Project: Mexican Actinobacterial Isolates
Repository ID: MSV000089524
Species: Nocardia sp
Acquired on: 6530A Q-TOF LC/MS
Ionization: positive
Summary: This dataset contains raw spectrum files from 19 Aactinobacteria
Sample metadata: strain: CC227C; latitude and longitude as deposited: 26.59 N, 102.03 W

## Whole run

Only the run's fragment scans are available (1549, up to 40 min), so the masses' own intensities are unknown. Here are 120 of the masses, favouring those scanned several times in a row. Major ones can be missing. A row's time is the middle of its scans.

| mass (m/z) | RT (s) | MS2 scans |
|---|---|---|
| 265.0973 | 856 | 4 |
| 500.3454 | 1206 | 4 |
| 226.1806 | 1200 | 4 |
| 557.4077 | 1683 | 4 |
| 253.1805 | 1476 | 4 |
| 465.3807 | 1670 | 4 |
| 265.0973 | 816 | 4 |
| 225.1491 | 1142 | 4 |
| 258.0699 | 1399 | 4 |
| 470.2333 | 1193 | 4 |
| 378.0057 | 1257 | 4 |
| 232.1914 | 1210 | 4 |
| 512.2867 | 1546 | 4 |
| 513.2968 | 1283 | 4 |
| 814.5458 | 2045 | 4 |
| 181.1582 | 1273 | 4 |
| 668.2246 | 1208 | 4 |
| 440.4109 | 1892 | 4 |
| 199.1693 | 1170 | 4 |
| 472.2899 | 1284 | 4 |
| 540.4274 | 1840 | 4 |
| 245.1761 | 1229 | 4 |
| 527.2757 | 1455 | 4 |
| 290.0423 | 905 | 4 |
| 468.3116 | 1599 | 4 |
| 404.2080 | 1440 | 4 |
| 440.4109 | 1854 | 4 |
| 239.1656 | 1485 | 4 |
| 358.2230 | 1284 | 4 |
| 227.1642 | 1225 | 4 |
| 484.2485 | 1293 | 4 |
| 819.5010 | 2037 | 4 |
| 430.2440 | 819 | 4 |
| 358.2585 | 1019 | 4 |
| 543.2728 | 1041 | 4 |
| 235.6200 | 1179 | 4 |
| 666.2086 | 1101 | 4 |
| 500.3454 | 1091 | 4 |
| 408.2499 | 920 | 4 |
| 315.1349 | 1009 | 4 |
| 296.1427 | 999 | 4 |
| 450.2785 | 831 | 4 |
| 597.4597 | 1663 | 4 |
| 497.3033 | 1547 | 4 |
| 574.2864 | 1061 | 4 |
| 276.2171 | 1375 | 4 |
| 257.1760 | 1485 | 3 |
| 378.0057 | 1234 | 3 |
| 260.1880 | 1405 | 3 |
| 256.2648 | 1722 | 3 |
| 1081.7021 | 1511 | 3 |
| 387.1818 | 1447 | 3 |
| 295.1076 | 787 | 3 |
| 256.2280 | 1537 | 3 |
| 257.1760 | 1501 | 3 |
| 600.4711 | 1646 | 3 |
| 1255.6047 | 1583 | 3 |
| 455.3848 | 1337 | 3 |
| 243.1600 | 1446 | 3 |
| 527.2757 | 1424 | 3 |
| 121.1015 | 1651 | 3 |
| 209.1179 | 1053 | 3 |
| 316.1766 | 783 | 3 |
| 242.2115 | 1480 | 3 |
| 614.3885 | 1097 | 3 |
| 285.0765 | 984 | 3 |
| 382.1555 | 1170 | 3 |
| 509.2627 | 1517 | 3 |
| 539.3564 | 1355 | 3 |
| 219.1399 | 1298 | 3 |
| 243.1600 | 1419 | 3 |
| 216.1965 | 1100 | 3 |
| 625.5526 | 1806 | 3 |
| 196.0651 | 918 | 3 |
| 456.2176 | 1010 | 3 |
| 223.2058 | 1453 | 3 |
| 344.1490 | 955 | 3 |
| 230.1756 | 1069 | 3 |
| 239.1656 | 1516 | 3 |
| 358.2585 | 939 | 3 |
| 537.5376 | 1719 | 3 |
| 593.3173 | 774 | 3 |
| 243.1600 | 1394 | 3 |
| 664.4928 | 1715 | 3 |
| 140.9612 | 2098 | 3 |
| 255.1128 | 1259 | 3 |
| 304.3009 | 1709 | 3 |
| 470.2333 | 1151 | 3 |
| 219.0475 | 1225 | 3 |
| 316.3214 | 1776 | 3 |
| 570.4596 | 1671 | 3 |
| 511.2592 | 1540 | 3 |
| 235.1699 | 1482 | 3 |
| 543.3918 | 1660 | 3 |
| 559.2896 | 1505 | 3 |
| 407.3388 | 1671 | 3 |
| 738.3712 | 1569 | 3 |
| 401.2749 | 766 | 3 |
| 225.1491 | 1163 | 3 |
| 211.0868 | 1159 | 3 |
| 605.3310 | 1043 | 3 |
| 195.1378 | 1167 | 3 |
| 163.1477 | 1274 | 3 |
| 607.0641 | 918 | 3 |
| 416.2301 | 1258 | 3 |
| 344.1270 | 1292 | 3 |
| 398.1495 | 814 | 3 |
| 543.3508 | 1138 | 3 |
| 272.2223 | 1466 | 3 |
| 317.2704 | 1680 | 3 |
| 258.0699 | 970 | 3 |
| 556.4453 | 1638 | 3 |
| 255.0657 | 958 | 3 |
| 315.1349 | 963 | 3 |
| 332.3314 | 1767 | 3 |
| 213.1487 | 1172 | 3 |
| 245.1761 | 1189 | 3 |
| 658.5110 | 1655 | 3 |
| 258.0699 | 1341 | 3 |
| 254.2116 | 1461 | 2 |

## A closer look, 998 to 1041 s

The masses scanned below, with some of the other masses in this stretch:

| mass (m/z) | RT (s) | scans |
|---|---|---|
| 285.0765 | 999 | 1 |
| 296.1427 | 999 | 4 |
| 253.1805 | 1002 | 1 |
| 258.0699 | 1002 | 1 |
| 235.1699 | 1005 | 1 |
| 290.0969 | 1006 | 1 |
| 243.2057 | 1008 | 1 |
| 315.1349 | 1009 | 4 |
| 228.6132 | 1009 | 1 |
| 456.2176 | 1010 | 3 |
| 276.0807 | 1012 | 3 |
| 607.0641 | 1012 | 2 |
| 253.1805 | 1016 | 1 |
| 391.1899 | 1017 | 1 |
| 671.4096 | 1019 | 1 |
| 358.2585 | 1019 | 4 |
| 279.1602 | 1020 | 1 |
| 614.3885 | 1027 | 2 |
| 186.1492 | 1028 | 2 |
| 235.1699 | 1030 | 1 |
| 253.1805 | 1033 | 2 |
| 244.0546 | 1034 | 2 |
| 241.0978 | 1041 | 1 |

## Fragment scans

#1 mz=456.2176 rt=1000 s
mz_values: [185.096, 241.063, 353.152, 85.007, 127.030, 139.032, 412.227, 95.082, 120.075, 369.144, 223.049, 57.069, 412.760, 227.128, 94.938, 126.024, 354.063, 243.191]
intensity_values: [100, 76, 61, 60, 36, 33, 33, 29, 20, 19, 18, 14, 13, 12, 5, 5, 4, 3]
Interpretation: Precursor loses CO2 to 412.227. Fragments with one fitting formula: 57.069 C4H9+.

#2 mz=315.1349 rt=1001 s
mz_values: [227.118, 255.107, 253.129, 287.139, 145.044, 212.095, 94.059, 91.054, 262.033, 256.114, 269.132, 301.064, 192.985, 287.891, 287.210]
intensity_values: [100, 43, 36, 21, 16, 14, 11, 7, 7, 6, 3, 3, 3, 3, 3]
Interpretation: Ion C17H19N2O4+, likely [M+H]+ of C17H18N2O4; structure open. Estimated probability 0.72.
Annotated peaks:
- 91.054 C7H7+
- 227.118 C14H15N2O+ loss of C3H4O3
- 287.139 C16H19N2O3+ loss of CO

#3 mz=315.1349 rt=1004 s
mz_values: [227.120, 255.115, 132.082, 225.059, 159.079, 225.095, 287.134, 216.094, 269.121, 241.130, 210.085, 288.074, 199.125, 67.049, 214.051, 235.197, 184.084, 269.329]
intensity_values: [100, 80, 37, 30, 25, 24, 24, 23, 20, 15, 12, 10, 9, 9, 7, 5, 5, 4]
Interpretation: Tentative composition C17H19N2O4+. This scan alone may not settle the call. Estimated probability 0.71.
Annotated peaks:
- 132.082 C9H10N+
- 159.079 C11H11O+
- 214.051 C12H8NO3+
- 227.120 C14H15N2O+ loss of C3H4O3
- 255.115 C15H15N2O2+ loss of C2H4O2

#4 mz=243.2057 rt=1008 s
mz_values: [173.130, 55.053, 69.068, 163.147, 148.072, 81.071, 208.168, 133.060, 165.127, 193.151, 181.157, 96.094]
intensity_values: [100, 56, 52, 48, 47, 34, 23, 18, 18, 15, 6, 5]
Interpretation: Precursor loses H2O + NH3 to 208.168. Fragments with one fitting formula: 81.071 C6H9+, 55.053 C4H7+.

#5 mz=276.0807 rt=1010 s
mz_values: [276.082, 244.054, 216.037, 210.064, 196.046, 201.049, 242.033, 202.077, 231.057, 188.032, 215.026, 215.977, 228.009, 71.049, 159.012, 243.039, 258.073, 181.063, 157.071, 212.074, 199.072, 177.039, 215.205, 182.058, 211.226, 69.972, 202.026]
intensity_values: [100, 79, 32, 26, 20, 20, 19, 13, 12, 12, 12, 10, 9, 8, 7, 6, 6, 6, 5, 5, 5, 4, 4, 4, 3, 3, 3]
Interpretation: Tentatively Collismycin A, COc1cc(-c2ccccn2)nc(C=NO)c1SC (C13H13N3O2S, [M+H]+). Estimated probability 0.60.
Annotated peaks:
- 71.049 C4H7O+
- 182.058 C12H8NO+ loss of CH6N2OS
- 201.049 C11H9N2S+ loss of C2H5NO2
- 210.064 C12H8N3O+
- 215.026 C11H7N2OS+ loss of C2H7NO
- 231.057 C12H11N2OS+ loss of CH3NO
- 244.054 C12H10N3OS+ loss of CH4O
- 276.082 C13H14N3O2S+ precursor
Structure candidates for C13H13N3O2S [M+H]+, most likely first:
- Collismycin A, COc1cc(-c2ccccn2)nc(C=NO)c1SC 60%
- something else 40%

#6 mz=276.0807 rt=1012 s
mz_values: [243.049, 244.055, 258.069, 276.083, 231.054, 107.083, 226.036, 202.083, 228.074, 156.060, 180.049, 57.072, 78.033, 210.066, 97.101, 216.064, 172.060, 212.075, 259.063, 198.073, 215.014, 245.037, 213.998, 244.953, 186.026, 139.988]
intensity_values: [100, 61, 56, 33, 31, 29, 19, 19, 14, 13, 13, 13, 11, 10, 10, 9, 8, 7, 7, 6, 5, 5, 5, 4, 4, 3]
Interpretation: Tentative composition C13H14N3O2S+.

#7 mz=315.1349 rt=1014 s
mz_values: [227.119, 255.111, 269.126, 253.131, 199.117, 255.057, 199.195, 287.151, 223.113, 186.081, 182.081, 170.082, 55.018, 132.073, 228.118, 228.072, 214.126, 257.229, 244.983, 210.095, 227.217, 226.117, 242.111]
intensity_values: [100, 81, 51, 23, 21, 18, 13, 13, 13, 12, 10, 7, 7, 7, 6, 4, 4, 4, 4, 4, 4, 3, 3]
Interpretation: Ion C17H19N2O4+, likely [M+H]+ of C17H18N2O4; structure open. Estimated probability 0.80.
Annotated peaks:
- 55.018 C3H3O+
- 170.082 C8H12NO3+
- 182.081 C9H12NO3+
- 223.113 C16H15O+ loss of CH4N2O3
- 227.119 C14H15N2O+ loss of C3H4O3
- 255.111 C15H15N2O2+ loss of C2H4O2
- 269.126 C16H17N2O2+ loss of CH2O2

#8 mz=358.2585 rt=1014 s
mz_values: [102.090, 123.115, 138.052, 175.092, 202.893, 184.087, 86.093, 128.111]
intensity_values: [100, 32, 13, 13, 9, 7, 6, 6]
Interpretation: Tentative composition C19H36NO5+. Estimated probability 0.61.
Annotated peaks:
- 102.090 C5H12NO+
- 123.115 C9H15+
Structure candidates for C19H35NO5 [M+H]+, most likely first:
- CCCCOC(=O)CCC(=O)OC1CC(C)(C)N(CCO)C(C)(C)C1 (in silico) 12%
- something else 88%

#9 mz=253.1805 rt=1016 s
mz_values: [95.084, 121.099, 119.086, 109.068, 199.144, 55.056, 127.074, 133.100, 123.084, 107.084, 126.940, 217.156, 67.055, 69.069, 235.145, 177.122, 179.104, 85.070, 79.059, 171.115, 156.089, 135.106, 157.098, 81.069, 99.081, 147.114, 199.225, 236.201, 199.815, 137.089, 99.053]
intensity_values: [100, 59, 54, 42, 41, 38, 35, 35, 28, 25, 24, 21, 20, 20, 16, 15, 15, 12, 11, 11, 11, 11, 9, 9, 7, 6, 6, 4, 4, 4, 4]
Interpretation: [M+H]+ of C15H24O3; a weak lead is 7-methylidene-10-oxo-4-propan-2-ylundec-5-enoic acid, C=C(C=CC(CCC(=O)O)C(C)C)CCC(C)=O or something close to it. Much of the strong signal is not assigned to this ion.

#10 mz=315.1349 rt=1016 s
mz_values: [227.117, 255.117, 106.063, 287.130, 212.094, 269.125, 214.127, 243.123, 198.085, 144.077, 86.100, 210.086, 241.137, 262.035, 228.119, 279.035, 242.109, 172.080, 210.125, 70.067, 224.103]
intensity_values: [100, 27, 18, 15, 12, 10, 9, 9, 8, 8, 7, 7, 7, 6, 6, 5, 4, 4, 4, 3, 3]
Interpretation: Tentative composition C17H19N2O4+. Estimated probability 0.60.
Annotated peaks:
- 227.117 C14H15N2O+ loss of C3H4O3

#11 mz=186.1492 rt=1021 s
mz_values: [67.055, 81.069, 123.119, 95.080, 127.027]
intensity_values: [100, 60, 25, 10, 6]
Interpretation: Composition C10H20NO2+; not identified further. Estimated probability 1.00.
Annotated peaks:
- 67.055 C5H7+
- 81.069 C6H9+

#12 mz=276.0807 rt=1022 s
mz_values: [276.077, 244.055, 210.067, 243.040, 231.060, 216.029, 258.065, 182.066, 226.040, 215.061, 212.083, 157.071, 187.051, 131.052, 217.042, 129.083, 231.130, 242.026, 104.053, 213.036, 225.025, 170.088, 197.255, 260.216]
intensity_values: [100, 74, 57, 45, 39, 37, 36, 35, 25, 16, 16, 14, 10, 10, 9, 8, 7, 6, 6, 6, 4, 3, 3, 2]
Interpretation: Tentative composition C13H14N3O2S+. This scan alone may not settle the call.

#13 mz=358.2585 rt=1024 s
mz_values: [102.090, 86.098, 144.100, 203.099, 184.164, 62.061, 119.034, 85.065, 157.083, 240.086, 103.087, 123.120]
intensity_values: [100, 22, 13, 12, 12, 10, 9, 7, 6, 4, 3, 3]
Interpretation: Ion C19H36NO5+, likely [M+H]+ of C19H35NO5; structure open. This scan alone may not settle the call. Estimated probability 0.71.
Annotated peaks:
- 62.061 C2H8NO+
- 85.065 C5H9O+
- 86.098 C5H12N+
- 102.090 C5H12NO+
- 119.034 C4H7O4+
- 144.100 C7H14NO2+

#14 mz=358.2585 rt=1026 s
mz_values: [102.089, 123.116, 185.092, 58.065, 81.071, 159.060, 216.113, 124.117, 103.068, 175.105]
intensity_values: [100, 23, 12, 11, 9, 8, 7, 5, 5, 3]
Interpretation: Tentative composition C19H36NO5+. This scan alone may not settle the call.

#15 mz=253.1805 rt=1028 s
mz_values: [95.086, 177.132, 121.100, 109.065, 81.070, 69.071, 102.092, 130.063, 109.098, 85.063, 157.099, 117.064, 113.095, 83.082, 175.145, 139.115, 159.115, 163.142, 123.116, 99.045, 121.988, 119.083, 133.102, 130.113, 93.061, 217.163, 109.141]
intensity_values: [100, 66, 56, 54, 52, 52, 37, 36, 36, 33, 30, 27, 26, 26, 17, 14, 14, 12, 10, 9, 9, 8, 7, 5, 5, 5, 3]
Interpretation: Ion C15H25O3+, likely [M+H]+ of C15H24O3; structure open. Estimated probability 0.82.
Annotated peaks:
- 69.071 C5H9+
- 81.070 C6H9+
- 85.063 C5H9O+
- 95.086 C7H11+
- 99.045 C5H7O2+
- 109.065 C7H9O+
- 113.095 C7H13O+
- 121.100 C9H13+
- 123.116 C9H15+
- 133.102 C10H13+
- 159.115 C12H15+

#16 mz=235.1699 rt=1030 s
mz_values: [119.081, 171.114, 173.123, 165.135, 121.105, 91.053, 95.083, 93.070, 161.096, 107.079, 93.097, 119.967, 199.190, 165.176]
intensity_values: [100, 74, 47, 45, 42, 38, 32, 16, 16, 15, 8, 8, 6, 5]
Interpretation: Tentative composition C15H23O2+. Much of the strong signal is not assigned to this ion.

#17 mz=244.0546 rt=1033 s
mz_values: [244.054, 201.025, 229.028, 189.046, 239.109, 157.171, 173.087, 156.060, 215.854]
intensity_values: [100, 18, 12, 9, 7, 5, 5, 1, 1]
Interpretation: Tentative composition C14H11ClNO+. This scan alone may not settle the call.

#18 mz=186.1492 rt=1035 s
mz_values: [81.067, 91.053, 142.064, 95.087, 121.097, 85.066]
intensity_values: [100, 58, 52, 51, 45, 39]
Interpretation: Composition C10H20NO2+; not identified further. Much of the strong signal is not assigned to this ion.

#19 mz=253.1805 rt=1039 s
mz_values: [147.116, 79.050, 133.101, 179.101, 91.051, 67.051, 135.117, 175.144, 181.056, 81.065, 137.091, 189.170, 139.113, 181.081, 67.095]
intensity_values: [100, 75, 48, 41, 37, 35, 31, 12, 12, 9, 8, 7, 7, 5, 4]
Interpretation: Ion C15H25O3+, likely [M+H]+ of C15H24O3; structure open. Much of the strong signal is not assigned to this ion.

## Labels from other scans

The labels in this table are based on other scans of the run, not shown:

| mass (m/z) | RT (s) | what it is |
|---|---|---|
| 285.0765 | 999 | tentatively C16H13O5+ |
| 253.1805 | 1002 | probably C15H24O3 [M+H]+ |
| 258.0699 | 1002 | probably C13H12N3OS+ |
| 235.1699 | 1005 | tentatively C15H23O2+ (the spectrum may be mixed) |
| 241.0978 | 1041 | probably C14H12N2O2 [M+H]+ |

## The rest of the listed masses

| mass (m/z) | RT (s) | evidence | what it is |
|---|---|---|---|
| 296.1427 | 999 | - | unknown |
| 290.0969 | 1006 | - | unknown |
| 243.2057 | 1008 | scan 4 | unknown |
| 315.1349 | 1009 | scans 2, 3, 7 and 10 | probably C17H18N2O4 [M+H]+ |
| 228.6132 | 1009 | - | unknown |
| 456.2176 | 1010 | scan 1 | unknown |
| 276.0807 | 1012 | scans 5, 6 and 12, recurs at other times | tentatively Collismycin A, C13H13N3O2S [M+H]+ (perhaps background, or a peak's tail) |
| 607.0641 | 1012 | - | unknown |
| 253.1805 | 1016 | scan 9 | tentatively 7-methylidene-10-oxo-4-propan-2-ylundec-5-enoic acid or an isomer, C15H24O3 [M+H]+ (the spectrum may be mixed) |
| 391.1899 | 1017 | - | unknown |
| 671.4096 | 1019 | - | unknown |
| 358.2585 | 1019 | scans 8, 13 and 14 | probably C19H35NO5 [M+H]+ |
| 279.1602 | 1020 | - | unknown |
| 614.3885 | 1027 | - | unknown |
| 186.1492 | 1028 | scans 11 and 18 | C10H20NO2+ |
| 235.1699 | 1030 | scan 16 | tentatively C15H23O2+ (the spectrum may be mixed) |
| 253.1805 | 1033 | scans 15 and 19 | probably C15H24O3 [M+H]+ |
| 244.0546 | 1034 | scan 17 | tentatively C14H11ClNO+ |